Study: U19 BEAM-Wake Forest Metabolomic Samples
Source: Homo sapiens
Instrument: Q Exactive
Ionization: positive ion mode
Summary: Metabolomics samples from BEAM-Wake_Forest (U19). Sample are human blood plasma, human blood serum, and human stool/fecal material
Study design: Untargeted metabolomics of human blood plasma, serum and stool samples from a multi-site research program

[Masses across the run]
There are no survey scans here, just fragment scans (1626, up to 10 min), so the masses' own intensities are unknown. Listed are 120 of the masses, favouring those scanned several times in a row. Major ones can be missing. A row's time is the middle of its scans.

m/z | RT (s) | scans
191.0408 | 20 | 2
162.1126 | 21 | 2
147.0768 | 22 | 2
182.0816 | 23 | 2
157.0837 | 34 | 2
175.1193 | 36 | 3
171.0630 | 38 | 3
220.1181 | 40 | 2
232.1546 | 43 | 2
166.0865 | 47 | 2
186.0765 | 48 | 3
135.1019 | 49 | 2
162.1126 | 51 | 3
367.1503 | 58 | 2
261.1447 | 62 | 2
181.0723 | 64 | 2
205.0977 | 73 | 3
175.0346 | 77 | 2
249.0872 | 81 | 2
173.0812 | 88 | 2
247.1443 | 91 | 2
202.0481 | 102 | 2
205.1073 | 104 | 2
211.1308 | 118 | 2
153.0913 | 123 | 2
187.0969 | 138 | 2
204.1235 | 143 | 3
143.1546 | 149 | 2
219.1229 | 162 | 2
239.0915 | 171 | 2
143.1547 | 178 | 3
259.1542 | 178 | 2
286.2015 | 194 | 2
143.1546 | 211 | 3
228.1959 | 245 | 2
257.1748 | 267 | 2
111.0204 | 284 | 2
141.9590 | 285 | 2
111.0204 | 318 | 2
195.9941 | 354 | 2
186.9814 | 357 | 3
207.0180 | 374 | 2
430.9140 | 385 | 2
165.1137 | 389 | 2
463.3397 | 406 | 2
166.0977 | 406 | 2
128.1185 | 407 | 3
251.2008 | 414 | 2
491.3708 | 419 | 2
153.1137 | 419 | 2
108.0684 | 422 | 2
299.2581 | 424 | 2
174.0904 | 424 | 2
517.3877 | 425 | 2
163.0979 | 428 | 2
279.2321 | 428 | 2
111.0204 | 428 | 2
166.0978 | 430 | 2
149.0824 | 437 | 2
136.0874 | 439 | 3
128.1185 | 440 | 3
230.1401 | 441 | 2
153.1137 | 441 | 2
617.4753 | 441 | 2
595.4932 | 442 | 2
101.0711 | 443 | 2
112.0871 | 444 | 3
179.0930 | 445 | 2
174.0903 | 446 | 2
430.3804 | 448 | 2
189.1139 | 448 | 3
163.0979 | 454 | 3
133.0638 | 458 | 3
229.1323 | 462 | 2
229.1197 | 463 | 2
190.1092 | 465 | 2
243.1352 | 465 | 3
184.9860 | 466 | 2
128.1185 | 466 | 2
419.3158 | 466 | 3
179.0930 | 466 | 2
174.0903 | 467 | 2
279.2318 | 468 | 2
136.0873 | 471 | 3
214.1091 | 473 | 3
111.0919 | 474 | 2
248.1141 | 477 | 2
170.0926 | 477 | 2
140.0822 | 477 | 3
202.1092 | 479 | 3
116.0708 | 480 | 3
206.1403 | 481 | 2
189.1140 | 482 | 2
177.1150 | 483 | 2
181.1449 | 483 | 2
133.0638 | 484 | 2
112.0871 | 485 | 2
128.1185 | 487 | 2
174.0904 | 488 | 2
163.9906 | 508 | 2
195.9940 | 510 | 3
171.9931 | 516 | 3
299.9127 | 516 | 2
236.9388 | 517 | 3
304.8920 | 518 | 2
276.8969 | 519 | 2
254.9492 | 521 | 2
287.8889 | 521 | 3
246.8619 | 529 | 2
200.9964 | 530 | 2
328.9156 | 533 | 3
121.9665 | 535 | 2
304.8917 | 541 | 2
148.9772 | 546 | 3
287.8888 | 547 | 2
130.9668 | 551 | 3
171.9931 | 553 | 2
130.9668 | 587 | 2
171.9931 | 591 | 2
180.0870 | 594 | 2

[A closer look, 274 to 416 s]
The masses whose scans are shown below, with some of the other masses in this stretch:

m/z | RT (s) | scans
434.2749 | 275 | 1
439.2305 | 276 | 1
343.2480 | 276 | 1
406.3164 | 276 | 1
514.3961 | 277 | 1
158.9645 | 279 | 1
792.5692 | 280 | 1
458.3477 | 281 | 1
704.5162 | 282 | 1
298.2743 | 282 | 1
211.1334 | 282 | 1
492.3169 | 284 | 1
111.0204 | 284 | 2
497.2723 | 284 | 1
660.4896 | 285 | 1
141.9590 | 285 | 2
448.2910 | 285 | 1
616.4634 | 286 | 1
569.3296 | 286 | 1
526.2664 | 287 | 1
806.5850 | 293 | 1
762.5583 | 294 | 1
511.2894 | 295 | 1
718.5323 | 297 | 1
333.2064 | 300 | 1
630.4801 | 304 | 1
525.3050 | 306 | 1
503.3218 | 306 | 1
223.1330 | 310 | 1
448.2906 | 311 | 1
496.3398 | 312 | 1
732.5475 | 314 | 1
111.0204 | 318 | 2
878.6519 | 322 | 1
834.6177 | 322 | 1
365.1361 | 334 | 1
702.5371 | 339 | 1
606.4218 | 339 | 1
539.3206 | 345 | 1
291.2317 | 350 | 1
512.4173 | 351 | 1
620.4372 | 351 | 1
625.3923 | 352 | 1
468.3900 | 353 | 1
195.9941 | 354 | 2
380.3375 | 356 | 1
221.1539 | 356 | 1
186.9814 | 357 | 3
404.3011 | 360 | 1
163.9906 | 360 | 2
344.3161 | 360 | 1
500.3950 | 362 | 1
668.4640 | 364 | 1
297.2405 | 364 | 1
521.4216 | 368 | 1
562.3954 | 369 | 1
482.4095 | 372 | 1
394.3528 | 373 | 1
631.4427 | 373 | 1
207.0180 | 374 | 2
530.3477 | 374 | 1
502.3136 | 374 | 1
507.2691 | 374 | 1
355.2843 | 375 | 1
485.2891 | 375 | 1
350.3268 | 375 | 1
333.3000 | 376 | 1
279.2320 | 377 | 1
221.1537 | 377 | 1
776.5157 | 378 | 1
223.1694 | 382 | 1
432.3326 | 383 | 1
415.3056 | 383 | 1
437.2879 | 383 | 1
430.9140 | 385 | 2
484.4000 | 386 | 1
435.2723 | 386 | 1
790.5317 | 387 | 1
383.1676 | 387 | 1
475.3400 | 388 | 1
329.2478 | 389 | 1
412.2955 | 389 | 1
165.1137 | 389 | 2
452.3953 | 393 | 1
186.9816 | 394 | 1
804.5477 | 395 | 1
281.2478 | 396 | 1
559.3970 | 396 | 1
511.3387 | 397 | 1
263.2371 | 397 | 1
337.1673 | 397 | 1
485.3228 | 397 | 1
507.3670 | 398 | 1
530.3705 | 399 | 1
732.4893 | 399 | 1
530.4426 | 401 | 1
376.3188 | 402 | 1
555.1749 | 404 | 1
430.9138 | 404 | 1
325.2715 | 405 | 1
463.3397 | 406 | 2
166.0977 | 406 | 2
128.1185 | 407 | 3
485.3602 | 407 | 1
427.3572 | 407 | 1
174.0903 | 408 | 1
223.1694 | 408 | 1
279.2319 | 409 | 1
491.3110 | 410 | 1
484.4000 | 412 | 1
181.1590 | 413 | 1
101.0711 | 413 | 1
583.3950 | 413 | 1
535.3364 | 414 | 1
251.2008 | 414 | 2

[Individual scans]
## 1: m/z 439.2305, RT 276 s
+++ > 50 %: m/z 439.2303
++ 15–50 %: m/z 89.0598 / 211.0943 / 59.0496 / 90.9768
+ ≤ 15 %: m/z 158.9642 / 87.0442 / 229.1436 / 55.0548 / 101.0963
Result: C21H36NaO8+; most likely C21H36O8 as [M+Na]+. No structure assigned. A better scan would help confirm this.
Possible structures for C21H36O8 [M+Na]+ (probability): 9-[2-(8-carboxyoctanoyloxy)propoxy]-9-oxononanoic acid, CC(COC(=O)CCCCCCCC(=O)O)OC(=O)CCCCCCCC(=O)O: 0.45; other: 0.55
Peaks: m/z 55.0548 C4H7+; m/z 59.0496 C3H7O+; m/z 87.0442 C4H7O2+; m/z 89.0598 C4H9O2+; m/z 101.0963 C6H13O+; m/z 211.0943 C9H16NaO4+; m/z 229.1436 C12H21O4+; m/z 439.2303 C21H36NaO8+ (precursor)

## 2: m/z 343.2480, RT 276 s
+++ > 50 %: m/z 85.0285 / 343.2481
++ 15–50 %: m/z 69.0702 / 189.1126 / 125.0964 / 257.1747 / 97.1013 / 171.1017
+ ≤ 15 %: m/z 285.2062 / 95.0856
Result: Ion formula probably C19H35O5+. A better scan would help confirm this.
Peaks: m/z 69.0702 C5H9+; m/z 85.0285 C4H5O2+; m/z 95.0856 C7H11+; m/z 97.1013 C7H13+; m/z 125.0964 C8H13O+; m/z 171.1017 C9H15O3+; m/z 189.1126 C9H17O4+; m/z 257.1747 C14H25O4+ (C5H10O lost); m/z 285.2062 C16H29O4+ (C3H6O lost); m/z 343.2481 C19H35O5+ (precursor)

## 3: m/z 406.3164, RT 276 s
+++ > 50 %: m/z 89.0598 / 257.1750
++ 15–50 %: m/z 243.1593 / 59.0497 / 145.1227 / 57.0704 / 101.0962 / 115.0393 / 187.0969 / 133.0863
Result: Ion formula probably C21H44NO6+.
Peaks: m/z 57.0704 C4H9+; m/z 59.0497 C3H7O+; m/z 101.0962 C6H13O+; m/z 115.0393 C5H7O3+; m/z 145.1227 C8H17O2+; m/z 187.0969 C9H15O4+

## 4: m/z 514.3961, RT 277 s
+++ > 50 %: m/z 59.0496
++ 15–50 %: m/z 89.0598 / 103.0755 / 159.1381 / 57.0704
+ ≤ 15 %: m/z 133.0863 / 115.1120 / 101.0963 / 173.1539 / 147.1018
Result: Ion formula probably C25H56NO9+.
Peaks: m/z 57.0704 C4H9+; m/z 59.0496 C3H7O+; m/z 89.0598 C4H9O2+; m/z 101.0963 C6H13O+; m/z 103.0755 C5H11O2+; m/z 115.1120 C7H15O+; m/z 133.0863 C6H13O3+; m/z 147.1018 C7H15O3+; m/z 159.1381 C9H19O2+; m/z 173.1539 C10H21O2+

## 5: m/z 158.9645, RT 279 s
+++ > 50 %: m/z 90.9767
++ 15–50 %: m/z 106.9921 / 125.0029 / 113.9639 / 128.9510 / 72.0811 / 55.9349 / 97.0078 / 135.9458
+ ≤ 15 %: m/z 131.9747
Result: No annotation.

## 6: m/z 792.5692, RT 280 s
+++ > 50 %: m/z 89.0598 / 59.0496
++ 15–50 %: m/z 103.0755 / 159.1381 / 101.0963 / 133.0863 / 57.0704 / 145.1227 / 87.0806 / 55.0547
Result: Ion formula probably C38H82NO15+.
Peaks: m/z 55.0547 C4H7+; m/z 57.0704 C4H9+; m/z 59.0496 C3H7O+; m/z 87.0806 C5H11O+; m/z 89.0598 C4H9O2+; m/z 101.0963 C6H13O+; m/z 103.0755 C5H11O2+; m/z 133.0863 C6H13O3+; m/z 145.1227 C8H17O2+; m/z 159.1381 C9H19O2+

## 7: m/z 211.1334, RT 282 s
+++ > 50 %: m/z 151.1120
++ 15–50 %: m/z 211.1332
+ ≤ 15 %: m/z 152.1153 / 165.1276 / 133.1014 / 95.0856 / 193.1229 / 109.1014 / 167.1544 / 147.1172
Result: C12H19O3+; most likely C12H18O3 as [M+H]+. No structure assigned.
Possible structures for C12H18O3 [M+H]+ (probability): Jasmonic acid, CCC=CCC1C(=O)CCC1CC(=O)O: 0.21; CCCc1oc(CCC(=O)O)c(C)c1C (in silico): 0.09; other: 0.70
Peaks: m/z 95.0856 C7H11+; m/z 109.1014 C8H13+; m/z 133.1014 C10H13+ (C2H6O3 lost); m/z 147.1172 C11H15+ (CH2O2 + H2O lost); m/z 151.1120 C10H15O+ (C2H4O2 lost); m/z 165.1276 C11H17O+ (CH2O2 lost); m/z 193.1229 C12H17O2+ (H2O lost); m/z 211.1332 C12H19O3+ (precursor)

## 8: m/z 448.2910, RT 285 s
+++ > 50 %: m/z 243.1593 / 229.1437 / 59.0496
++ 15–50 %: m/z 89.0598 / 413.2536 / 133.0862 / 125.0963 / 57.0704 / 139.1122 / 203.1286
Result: Tentatively 10-[2-(9-carboxynonanoyloxy)ethoxy]-10-oxodecanoic acid, O=C(O)CCCCCCCCC(=O)OCCOC(=O)CCCCCCCCC(=O)O or a related isomer (C22H38O8, [M+NH4]+).
Peaks: m/z 57.0704 C4H9+; m/z 59.0496 C3H7O+; m/z 89.0598 C4H9O2+; m/z 125.0963 C8H13O+; m/z 133.0862 C6H13O3+; m/z 139.1122 C9H15O+; m/z 203.1286 C10H19O4+; m/z 229.1437 C12H21O4+; m/z 243.1593 C13H23O4+; m/z 413.2536 C22H37O7+ (H2O + NH3 lost)

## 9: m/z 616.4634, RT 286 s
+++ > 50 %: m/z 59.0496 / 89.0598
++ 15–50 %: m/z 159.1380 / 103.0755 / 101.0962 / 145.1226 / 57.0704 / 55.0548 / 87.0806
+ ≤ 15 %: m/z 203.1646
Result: Tentatively CCCCCCCCCCOCCOCCOCCOCCOCCOCCOCCOCCOCCOCCO or a related isomer (C30H62O11, [M+NH4]+). Class: Organooxygen compounds.
Peaks: m/z 55.0548 C4H7+; m/z 57.0704 C4H9+; m/z 59.0496 C3H7O+; m/z 87.0806 C5H11O+; m/z 89.0598 C4H9O2+; m/z 101.0962 C6H13O+; m/z 103.0755 C5H11O2+; m/z 145.1226 C8H17O2+; m/z 159.1380 C9H19O2+; m/z 203.1646 C11H23O3+

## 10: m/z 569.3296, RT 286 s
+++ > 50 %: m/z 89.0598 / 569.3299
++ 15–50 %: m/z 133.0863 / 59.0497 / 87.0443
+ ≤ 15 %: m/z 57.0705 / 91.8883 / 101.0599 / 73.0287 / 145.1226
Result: C28H50NaO10+; most likely C28H50O10 as [M+Na]+. No structure assigned. This ion alone may not settle the call.
Peaks: m/z 57.0705 C4H9+; m/z 59.0497 C3H7O+; m/z 73.0287 C3H5O2+; m/z 87.0443 C4H7O2+; m/z 89.0598 C4H9O2+; m/z 101.0599 C5H9O2+; m/z 133.0863 C6H13O3+; m/z 145.1226 C8H17O2+; m/z 569.3299 C28H50NaO10+ (precursor)

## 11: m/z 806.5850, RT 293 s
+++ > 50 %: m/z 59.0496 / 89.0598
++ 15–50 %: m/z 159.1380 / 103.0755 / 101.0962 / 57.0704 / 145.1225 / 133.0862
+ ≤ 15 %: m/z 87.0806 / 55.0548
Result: C39H84NO15+; most likely C39H80O15 as [M+NH4]+. No structure assigned. Class: Organooxygen compounds.
Peaks: m/z 55.0548 C4H7+; m/z 57.0704 C4H9+; m/z 59.0496 C3H7O+; m/z 87.0806 C5H11O+; m/z 89.0598 C4H9O2+; m/z 101.0962 C6H13O+; m/z 103.0755 C5H11O2+; m/z 133.0862 C6H13O3+; m/z 145.1225 C8H17O2+; m/z 159.1380 C9H19O2+

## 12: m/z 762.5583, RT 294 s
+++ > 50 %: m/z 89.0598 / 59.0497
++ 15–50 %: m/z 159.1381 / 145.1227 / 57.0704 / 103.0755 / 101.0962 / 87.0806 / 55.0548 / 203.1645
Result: Ion formula probably C37H80NO14+. Class: Organooxygen compounds.
Peaks: m/z 55.0548 C4H7+; m/z 57.0704 C4H9+; m/z 59.0497 C3H7O+; m/z 87.0806 C5H11O+; m/z 89.0598 C4H9O2+; m/z 101.0962 C6H13O+; m/z 103.0755 C5H11O2+; m/z 145.1227 C8H17O2+; m/z 159.1381 C9H19O2+; m/z 203.1645 C11H23O3+

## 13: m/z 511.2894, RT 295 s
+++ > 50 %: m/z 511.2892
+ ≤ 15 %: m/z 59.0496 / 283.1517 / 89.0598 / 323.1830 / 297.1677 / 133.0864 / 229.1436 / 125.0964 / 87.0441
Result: C25H44NaO9+; most likely C25H44O9 as [M+Na]+. No structure assigned. This ion alone may not settle the call.
Peaks: m/z 59.0496 C3H7O+; m/z 87.0441 C4H7O2+; m/z 89.0598 C4H9O2+; m/z 125.0964 C8H13O+; m/z 133.0864 C6H13O3+; m/z 229.1436 C12H21O4+; m/z 283.1517 C13H24NaO5+; m/z 297.1677 C14H26NaO5+; m/z 323.1830 C16H28NaO5+; m/z 511.2892 C25H44NaO9+ (precursor)

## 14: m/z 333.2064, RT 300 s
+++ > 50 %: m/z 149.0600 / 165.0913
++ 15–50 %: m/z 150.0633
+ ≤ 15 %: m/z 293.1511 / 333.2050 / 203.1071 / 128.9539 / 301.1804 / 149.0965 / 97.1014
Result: C20H29O4+; most likely C20H28O4 as [M+H]+. No structure assigned.
Possible structures for C20H28O4 [M+H]+ (probability): 7'-carboxy-gamma-tocotrienol, CC(=CCCC1(C)CCc2cc(O)c(C)c(C)c2O1)CCC(=O)O: 0.04; COC(=O)C(C)=CCCC1(C)CCc2c(C)c(O)c(C)c(C)c2O1 (in silico): 0.04; COC(=O)C1(C)CCCC2(C)c3cc(OC)c(OC)cc3CCC12: 0.03; other: 0.89
Peaks: m/z 97.1014 C7H13+; m/z 149.0600 C9H9O2+; m/z 149.0965 C10H13O+; m/z 165.0913 C10H13O2+; m/z 203.1071 C13H15O2+; m/z 301.1804 C19H25O3+ (CH4O lost); m/z 333.2050 C20H29O4+ (precursor)

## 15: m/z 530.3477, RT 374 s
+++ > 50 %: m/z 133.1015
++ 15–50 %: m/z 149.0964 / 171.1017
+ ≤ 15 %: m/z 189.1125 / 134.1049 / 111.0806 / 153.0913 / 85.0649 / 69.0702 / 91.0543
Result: C31H48NO6+; most likely C31H44O6 as [M+NH4]+. No structure assigned. Class: Benzene and substituted derivatives.
Peaks: m/z 69.0702 C5H9+; m/z 85.0649 C5H9O+; m/z 91.0543 C7H7+; m/z 111.0806 C7H11O+; m/z 133.1015 C10H13+; m/z 149.0964 C10H13O+; m/z 153.0913 C9H13O2+; m/z 171.1017 C9H15O3+; m/z 189.1125 C9H17O4+

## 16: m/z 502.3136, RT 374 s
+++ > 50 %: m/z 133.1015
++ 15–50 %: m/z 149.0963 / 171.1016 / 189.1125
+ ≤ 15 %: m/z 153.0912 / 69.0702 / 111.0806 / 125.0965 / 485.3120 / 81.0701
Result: Fragments with one fitting formula: 171.1016 C9H15O3+, 149.0963 C10H13O+, 133.1015 C10H13+, 125.0965 C8H13O+, 111.0806 C7H11O+, 81.0701 C6H9+, 69.0702 C5H9+.

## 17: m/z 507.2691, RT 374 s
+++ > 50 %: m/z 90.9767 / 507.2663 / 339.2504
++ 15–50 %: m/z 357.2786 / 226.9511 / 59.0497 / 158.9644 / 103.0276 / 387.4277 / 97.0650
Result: Fragments with one fitting formula: 97.0650 C6H9O+, 59.0497 C3H7O+.

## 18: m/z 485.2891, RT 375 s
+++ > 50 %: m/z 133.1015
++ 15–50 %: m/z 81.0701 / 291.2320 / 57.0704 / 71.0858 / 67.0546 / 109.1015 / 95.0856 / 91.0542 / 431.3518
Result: [M+H]+ of C29H40O6, probably CCCc1ccc(C2OC(C(O)CO)C3OC(c4ccc(CCC)cc4)OC(CCC)C3O2)cc1. A better scan would help confirm this.
Possible structures for C29H40O6 [M+H]+ (probability): CCCc1ccc(C2OC(C(O)CO)C3OC(c4ccc(CCC)cc4)OC(CCC)C3O2)cc1: 0.76; other: 0.24
Peaks: m/z 57.0704 C4H9+; m/z 67.0546 C5H7+; m/z 71.0858 C5H11+; m/z 81.0701 C6H9+; m/z 91.0542 C7H7+ benzyl/tropylium; m/z 95.0856 C7H11+; m/z 109.1015 C8H13+; m/z 133.1015 C10H13+; m/z 291.2320 C19H31O2+

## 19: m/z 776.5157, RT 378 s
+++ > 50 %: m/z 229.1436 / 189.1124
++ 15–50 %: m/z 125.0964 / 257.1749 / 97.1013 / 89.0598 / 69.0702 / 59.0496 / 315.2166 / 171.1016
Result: C40H74NO13+; most likely C40H70O13 as [M+NH4]+. No structure assigned.
Peaks: m/z 59.0496 C3H7O+; m/z 69.0702 C5H9+; m/z 89.0598 C4H9O2+; m/z 97.1013 C7H13+; m/z 125.0964 C8H13O+; m/z 171.1016 C9H15O3+; m/z 189.1124 C9H17O4+; m/z 229.1436 C12H21O4+; m/z 257.1749 C14H25O4+; m/z 315.2166 C17H31O5+

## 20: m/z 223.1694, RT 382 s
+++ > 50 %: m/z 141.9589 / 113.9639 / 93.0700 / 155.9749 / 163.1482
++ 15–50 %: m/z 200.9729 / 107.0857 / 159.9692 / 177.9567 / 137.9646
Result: C14H23O2+; most likely C14H22O2 as [M+H]+. No structure assigned. Some main peaks are unassigned, so the spectrum may be mixed.

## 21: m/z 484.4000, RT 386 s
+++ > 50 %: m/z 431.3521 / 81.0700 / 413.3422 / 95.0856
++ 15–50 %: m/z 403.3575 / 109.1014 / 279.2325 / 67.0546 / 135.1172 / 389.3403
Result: C28H54NO5+; most likely C28H50O5 as [M+NH4]+. No structure assigned.
Peaks: m/z 67.0546 C5H7+; m/z 81.0700 C6H9+; m/z 95.0856 C7H11+; m/z 109.1014 C8H13+; m/z 135.1172 C10H15+; m/z 279.2325 C18H31O2+; m/z 403.3575 C27H47O2+; m/z 413.3422 C28H45O2+; m/z 431.3521 C28H47O3+ (2 H2O + NH3 lost)

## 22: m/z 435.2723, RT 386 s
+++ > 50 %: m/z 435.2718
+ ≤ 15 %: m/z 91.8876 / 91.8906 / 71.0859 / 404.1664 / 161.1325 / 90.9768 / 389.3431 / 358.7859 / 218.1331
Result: Ion formula probably C23H40NaO6+. This ion alone may not settle the call.

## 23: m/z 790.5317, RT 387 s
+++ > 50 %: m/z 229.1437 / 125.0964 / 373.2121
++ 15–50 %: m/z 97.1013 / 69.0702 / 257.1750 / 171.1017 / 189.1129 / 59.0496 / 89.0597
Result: C41H76NO13+; most likely C41H72O13 as [M+NH4]+. No structure assigned. A better scan would help confirm this.
Peaks: m/z 59.0496 C3H7O+; m/z 69.0702 C5H9+; m/z 89.0597 C4H9O2+; m/z 97.1013 C7H13+; m/z 125.0964 C8H13O+; m/z 171.1017 C9H15O3+; m/z 189.1129 C9H17O4+; m/z 229.1437 C12H21O4+; m/z 257.1750 C14H25O4+

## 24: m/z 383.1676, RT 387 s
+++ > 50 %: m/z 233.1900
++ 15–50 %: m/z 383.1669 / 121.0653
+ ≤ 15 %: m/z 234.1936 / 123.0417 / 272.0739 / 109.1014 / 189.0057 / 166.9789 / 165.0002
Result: Fragments with one fitting formula: 121.0653 C8H9O+, 109.1014 C8H13+.

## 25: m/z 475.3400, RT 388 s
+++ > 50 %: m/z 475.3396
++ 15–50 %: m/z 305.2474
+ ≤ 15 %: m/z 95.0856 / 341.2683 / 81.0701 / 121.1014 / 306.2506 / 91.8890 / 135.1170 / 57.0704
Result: Fragments with one fitting formula: 135.1170 C10H15+, 121.1014 C9H13+, 95.0856 C7H11+, 81.0701 C6H9+, 57.0704 C4H9+.

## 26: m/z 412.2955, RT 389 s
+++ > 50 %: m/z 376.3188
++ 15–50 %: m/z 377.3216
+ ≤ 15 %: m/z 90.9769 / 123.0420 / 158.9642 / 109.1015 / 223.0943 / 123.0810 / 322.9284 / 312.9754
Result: Losses from the precursor: HCl to 376.3188. Fragments with one fitting formula: 123.0810 C8H11O+, 109.1015 C8H13+.

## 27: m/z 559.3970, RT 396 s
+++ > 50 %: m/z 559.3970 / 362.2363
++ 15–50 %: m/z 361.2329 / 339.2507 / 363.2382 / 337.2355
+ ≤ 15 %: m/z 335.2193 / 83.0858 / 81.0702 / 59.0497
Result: Fragments with one fitting formula: 83.0858 C6H11+, 81.0702 C6H9+, 59.0497 C3H7O+.

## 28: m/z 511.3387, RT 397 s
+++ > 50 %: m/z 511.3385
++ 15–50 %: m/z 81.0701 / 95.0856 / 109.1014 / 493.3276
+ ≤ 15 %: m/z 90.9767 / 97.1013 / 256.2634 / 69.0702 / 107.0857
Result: Ion formula probably C30H48NaO5+. This ion alone may not settle the call.
Peaks: m/z 69.0702 C5H9+; m/z 81.0701 C6H9+; m/z 95.0856 C7H11+; m/z 97.1013 C7H13+; m/z 107.0857 C8H11+; m/z 109.1014 C8H13+; m/z 511.3385 C30H48NaO5+ (precursor)

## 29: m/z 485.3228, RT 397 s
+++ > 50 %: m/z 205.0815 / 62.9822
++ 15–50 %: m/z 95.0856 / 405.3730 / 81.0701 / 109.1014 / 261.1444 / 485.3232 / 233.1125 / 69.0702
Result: Fragments with one fitting formula: 109.1014 C8H13+, 95.0856 C7H11+, 81.0701 C6H9+, 69.0702 C5H9+.

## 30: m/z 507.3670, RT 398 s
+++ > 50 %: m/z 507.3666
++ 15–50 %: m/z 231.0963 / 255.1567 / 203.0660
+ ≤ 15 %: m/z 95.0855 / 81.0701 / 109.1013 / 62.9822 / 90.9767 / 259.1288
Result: Fragments with one fitting formula: 109.1013 C8H13+, 95.0855 C7H11+, 81.0701 C6H9+.

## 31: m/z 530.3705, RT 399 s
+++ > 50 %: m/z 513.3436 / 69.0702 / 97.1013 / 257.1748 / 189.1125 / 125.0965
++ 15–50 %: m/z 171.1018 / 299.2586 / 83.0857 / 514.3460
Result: Ion formula probably C28H52NO8+.
Peaks: m/z 69.0702 C5H9+; m/z 83.0857 C6H11+; m/z 97.1013 C7H13+; m/z 125.0965 C8H13O+; m/z 171.1018 C9H15O3+; m/z 189.1125 C9H17O4+; m/z 257.1748 C14H25O4+; m/z 299.2586 C18H35O3+; m/z 513.3436 C28H49O8+ (NH3 lost)

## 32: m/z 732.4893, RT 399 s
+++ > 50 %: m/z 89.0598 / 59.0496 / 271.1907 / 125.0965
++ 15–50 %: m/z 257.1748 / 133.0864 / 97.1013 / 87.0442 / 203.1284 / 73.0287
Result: C38H70NO12+; most likely C38H66O12 as [M+NH4]+. No structure assigned.
Peaks: m/z 59.0496 C3H7O+; m/z 73.0287 C3H5O2+; m/z 87.0442 C4H7O2+; m/z 89.0598 C4H9O2+; m/z 97.1013 C7H13+; m/z 125.0965 C8H13O+; m/z 133.0864 C6H13O3+; m/z 203.1284 C10H19O4+; m/z 257.1748 C14H25O4+; m/z 271.1907 C15H27O4+

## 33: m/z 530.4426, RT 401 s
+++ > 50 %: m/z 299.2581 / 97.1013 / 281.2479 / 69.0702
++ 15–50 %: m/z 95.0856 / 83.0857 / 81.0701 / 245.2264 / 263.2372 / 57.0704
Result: C30H60NO6+; most likely C30H56O6 as [M+NH4]+. No structure assigned. A better scan would help confirm this.
Peaks: m/z 57.0704 C4H9+; m/z 69.0702 C5H9+; m/z 81.0701 C6H9+; m/z 83.0857 C6H11+; m/z 95.0856 C7H11+; m/z 97.1013 C7H13+; m/z 245.2264 C18H29+; m/z 263.2372 C18H31O+; m/z 281.2479 C18H33O2+; m/z 299.2581 C18H35O3+

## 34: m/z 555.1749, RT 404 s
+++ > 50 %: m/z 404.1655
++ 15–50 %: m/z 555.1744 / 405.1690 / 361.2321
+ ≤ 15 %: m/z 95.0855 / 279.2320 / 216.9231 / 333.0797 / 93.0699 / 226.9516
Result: Fragments with one fitting formula: 95.0855 C7H11+, 93.0699 C7H9+.

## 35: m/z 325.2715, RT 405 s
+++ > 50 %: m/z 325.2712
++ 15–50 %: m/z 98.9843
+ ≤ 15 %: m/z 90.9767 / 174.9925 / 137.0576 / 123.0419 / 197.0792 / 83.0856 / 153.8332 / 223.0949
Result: Ion formula C18H38NaO3+; adduct and structure open. This ion alone may not settle the call.

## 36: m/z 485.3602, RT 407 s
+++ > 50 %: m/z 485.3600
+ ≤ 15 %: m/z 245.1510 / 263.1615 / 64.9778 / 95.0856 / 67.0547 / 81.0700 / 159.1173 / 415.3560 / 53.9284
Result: Tentatively Cc1c(C)c2c(c(C)c1O)CCC(C)(CCCC(C)CCCC(C)(O)CCCC(C)(C)O)O2 or a related isomer (C29H50O4, [M+Na]+). Class: Prenol lipids. This ion alone may not settle the call.
Peaks: m/z 67.0547 C5H7+; m/z 81.0700 C6H9+; m/z 95.0856 C7H11+; m/z 159.1173 C12H15+; m/z 245.1510 C14H22NaO2+; m/z 263.1615 C14H24NaO3+; m/z 415.3560 C26H48NaO2+ (C3H2O2 lost); m/z 485.3600 C29H50NaO4+ (precursor)

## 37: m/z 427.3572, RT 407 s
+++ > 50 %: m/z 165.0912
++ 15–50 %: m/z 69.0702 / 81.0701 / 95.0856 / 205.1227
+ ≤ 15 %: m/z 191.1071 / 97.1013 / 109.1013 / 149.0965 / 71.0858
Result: C29H47O2+; most likely C29H46O2 as [M+H]+. No structure assigned. Class: Prenol lipids.
Possible structures for C29H46O2 [M+H]+ (probability): CC(C)=CCCC(C)=CCCC(C)CCCC1(C)CCc2c(C)c(O)c(C)c(C)c2O1: 0.49; other: 0.51
Peaks: m/z 69.0702 C5H9+; m/z 71.0858 C5H11+; m/z 81.0701 C6H9+; m/z 95.0856 C7H11+; m/z 97.1013 C7H13+; m/z 109.1013 C8H13+; m/z 149.0965 C10H13O+; m/z 165.0912 C10H13O2+; m/z 191.1071 C12H15O2+; m/z 205.1227 C13H17O2+

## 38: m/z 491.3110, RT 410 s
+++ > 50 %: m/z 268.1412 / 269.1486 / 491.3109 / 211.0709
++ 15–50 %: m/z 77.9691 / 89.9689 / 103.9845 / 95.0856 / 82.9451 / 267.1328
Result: Fragments with one fitting formula: 95.0856 C7H11+.

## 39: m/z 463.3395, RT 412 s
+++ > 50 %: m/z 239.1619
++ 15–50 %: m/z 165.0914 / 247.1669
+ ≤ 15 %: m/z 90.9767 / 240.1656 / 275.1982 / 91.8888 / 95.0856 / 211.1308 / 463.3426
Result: Fragments with one fitting formula: 95.0856 C7H11+.

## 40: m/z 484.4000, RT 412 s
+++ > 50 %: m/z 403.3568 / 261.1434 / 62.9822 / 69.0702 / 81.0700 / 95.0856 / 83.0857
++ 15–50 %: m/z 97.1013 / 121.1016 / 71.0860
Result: Fragments with one fitting formula: 121.1016 C9H13+, 97.1013 C7H13+, 95.0856 C7H11+, 83.0857 C6H11+, 81.0700 C6H9+, 71.0860 C5H11+, 69.0702 C5H9+.

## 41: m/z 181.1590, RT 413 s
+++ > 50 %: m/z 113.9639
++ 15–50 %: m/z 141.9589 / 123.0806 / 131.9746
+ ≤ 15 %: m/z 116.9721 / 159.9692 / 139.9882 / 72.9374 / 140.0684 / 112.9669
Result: Ion formula probably C12H21O+. Some main peaks are unassigned, so the spectrum may be mixed.

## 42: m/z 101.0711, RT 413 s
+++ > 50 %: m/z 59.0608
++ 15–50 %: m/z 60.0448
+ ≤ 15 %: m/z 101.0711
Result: C4H9N2O+; most likely C4H8N2O as [M+H]+. No structure assigned. Class: Carboxylic acids and derivatives.
Possible structures for C4H8N2O [M+H]+ (probability): N-(1-aminoethylidene)acetamide, CC(=O)N=C(C)N: 0.20; N-(methyliminomethyl)acetamide, CN=CNC(C)=O: 0.05; other: 0.75
Peaks: m/z 59.0608 C2H7N2+ (C2H2O lost); m/z 60.0448 C2H6NO+ (C2H3N lost); m/z 101.0711 C4H9N2O+ (precursor)

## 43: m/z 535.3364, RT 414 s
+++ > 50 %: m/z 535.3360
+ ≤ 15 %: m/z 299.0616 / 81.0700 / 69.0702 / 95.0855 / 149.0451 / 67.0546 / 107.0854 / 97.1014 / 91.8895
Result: Fragments with one fitting formula: 149.0451 C5H9O5+, 107.0854 C8H11+, 97.1014 C7H13+, 95.0855 C7H11+, 81.0700 C6H9+, 69.0702 C5H9+, 67.0546 C5H7+.

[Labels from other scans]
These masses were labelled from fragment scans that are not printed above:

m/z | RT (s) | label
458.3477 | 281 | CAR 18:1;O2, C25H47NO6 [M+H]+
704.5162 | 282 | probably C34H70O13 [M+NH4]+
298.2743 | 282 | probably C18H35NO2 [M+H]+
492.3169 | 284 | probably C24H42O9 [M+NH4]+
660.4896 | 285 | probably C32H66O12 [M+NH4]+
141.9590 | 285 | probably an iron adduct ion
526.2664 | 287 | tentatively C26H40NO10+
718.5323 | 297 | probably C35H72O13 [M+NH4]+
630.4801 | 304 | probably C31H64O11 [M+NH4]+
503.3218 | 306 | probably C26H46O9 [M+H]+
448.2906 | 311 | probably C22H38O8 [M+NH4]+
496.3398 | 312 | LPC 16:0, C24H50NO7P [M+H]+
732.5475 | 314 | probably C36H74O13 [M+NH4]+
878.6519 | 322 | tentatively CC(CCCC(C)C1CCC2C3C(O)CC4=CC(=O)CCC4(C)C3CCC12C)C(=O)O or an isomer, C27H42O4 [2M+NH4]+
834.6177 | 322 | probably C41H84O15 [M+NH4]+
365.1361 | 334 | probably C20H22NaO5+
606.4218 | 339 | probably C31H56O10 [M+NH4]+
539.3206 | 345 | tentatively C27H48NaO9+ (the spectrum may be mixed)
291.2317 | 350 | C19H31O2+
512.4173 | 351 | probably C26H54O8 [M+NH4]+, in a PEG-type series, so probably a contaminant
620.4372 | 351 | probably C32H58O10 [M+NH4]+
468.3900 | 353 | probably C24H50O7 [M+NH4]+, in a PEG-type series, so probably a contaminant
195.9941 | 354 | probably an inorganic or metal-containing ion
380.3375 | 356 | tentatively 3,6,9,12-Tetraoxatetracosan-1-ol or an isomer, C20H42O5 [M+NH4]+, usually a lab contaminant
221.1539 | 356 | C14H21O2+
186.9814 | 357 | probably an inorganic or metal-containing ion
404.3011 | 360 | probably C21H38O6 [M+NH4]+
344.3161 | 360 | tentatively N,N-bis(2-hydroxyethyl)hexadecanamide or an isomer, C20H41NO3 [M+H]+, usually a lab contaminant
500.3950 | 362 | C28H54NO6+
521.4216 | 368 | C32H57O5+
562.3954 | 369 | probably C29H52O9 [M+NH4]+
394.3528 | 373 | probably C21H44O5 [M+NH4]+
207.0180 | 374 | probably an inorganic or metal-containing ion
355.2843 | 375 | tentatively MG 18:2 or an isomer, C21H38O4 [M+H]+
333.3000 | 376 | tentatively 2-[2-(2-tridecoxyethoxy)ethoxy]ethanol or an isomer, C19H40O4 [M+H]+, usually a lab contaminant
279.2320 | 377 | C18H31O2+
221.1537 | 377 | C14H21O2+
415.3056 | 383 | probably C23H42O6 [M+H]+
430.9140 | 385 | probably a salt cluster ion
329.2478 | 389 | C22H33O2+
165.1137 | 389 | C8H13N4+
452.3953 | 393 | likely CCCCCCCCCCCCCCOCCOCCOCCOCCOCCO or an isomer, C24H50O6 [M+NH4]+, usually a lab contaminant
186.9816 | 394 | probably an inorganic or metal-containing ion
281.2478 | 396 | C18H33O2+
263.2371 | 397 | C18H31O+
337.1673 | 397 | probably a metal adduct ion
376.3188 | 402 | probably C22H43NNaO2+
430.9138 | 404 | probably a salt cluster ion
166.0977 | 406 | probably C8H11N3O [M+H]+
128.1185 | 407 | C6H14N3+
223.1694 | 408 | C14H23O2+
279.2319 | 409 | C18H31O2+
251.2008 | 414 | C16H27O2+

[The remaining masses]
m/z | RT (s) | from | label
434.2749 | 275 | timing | probably [M+NH4]+ of the molecule that gives 439.2305 (C21H36O8)
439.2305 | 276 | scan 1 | probably C21H36O8 [M+Na]+
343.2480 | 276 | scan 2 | tentatively C19H35O5+
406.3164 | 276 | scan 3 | tentatively C21H44NO6+
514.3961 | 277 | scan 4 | tentatively C25H56NO9+, in a PEG-type series, so probably a contaminant
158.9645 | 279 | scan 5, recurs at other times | unlabelled (perhaps background, or a peak's tail)
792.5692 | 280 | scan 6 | tentatively C38H82NO15+
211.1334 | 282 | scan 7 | probably C12H18O3 [M+H]+
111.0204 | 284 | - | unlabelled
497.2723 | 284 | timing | probably [M+Na]+ of the molecule that gives 492.3169 (C24H42O9)
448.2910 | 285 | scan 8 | tentatively 10-[2-(9-carboxynonanoyloxy)ethoxy]-10-oxodecanoic acid or an isomer, C22H38O8 [M+NH4]+
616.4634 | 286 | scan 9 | tentatively CCCCCCCCCCOCCOCCOCCOCCOCCOCCOCCOCCOCCOCCO or an isomer, C30H62O11 [M+NH4]+, usually a lab contaminant
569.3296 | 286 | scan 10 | probably C28H50O10 [M+Na]+
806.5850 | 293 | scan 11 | probably C39H80O15 [M+NH4]+
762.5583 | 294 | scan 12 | tentatively C37H80NO14+
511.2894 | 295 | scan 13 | probably C25H44O9 [M+Na]+
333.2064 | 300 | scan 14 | probably C20H28O4 [M+H]+
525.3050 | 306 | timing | probably [M+Na]+ of the molecule that gives 503.3218 (C26H46O9)
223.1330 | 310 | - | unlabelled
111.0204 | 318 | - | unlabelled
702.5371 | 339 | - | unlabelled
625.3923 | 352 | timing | probably [M+Na]+ of the molecule that gives 620.4372 (C32H58O10)
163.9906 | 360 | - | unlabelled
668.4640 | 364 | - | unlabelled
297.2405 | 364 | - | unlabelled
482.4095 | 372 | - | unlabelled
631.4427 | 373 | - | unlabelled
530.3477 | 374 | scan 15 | probably C31H44O6 [M+NH4]+
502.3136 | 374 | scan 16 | unlabelled
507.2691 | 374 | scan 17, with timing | probably [M+Na]+ of the molecule that gives 485.2891 (C29H40O6)
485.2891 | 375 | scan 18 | likely CCCc1ccc(C2OC(C(O)CO)C3OC(c4ccc(CCC)cc4)OC(CCC)C3O2)cc1, C29H40O6 [M+H]+
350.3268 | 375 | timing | probably [M+NH4]+ of the molecule that gives 333.3000 (tentatively 2-[2-(2-tridecoxyethoxy)ethoxy]ethanol or an isomer), usually a lab contaminant
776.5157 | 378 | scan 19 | probably C40H70O13 [M+NH4]+
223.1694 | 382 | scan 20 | probably C14H22O2 [M+H]+ (the spectrum may be mixed)
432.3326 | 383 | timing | probably [M+NH4]+ of the molecule that gives 415.3056 (C23H42O6)
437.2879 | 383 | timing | probably [M+Na]+ of the molecule that gives 415.3056 (C23H42O6)
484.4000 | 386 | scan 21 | probably C28H50O5 [M+NH4]+
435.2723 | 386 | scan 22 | tentatively C23H40NaO6+
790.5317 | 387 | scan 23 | probably C41H72O13 [M+NH4]+
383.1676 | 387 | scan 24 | unlabelled
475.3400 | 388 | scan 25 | unlabelled
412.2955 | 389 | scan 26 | unlabelled
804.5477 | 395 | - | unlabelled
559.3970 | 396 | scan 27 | unlabelled
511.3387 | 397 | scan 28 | tentatively C30H48NaO5+
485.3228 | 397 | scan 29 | unlabelled
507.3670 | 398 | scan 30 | unlabelled
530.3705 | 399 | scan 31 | tentatively C28H52NO8+
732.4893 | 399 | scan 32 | probably C38H66O12 [M+NH4]+
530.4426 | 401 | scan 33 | probably C30H56O6 [M+NH4]+
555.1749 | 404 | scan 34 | unlabelled
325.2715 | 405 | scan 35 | probably C18H38NaO3+
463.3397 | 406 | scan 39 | unlabelled
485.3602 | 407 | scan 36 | tentatively Cc1c(C)c2c(c(C)c1O)CCC(C)(CCCC(C)CCCC(C)(O)CCCC(C)(C)O)O2 or an isomer, C29H50O4 [M+Na]+
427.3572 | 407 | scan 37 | probably C29H46O2 [M+H]+
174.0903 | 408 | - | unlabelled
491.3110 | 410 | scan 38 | unlabelled
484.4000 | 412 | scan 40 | unlabelled
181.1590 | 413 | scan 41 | tentatively C12H21O+ (the spectrum may be mixed)
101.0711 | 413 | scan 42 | probably C4H8N2O [M+H]+
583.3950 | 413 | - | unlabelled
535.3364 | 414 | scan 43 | unlabelled

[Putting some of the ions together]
- At 276 s, 2 masses probably come from one molecule, C21H36O8: 439.2305 [M+Na]+ and 434.2749 [M+NH4]+.
- At 284 s, 2 masses probably come from one molecule, C24H42O9: 492.3169 [M+NH4]+ and 497.2723 [M+Na]+.
- At 306 s, 2 masses probably come from one molecule, C26H46O9: 503.3218 [M+H]+ and 525.3050 [M+Na]+.
- At 351 s, 2 masses probably come from one molecule, C32H58O10: 620.4372 [M+NH4]+ and 625.3923 [M+Na]+.
- At 375 s, 2 masses probably come from one molecule, likely CCCc1ccc(C2OC(C(O)CO)C3OC(c4ccc(CCC)cc4)OC(CCC)C3O2)cc1 (C29H40O6): 485.2891 [M+H]+ and 507.2691 [M+Na]+.
- At 376 s, 2 masses probably come from one molecule, tentatively 2-[2-(2-tridecoxyethoxy)ethoxy]ethanol or an isomer (C19H40O4), usually a lab contaminant: 333.3000 [M+H]+ and 350.3268 [M+NH4]+.
- At 383 s, 3 masses probably come from one molecule, C23H42O6: 415.3056 [M+H]+, 437.2879 [M+Na]+ and 432.3326 [M+NH4]+.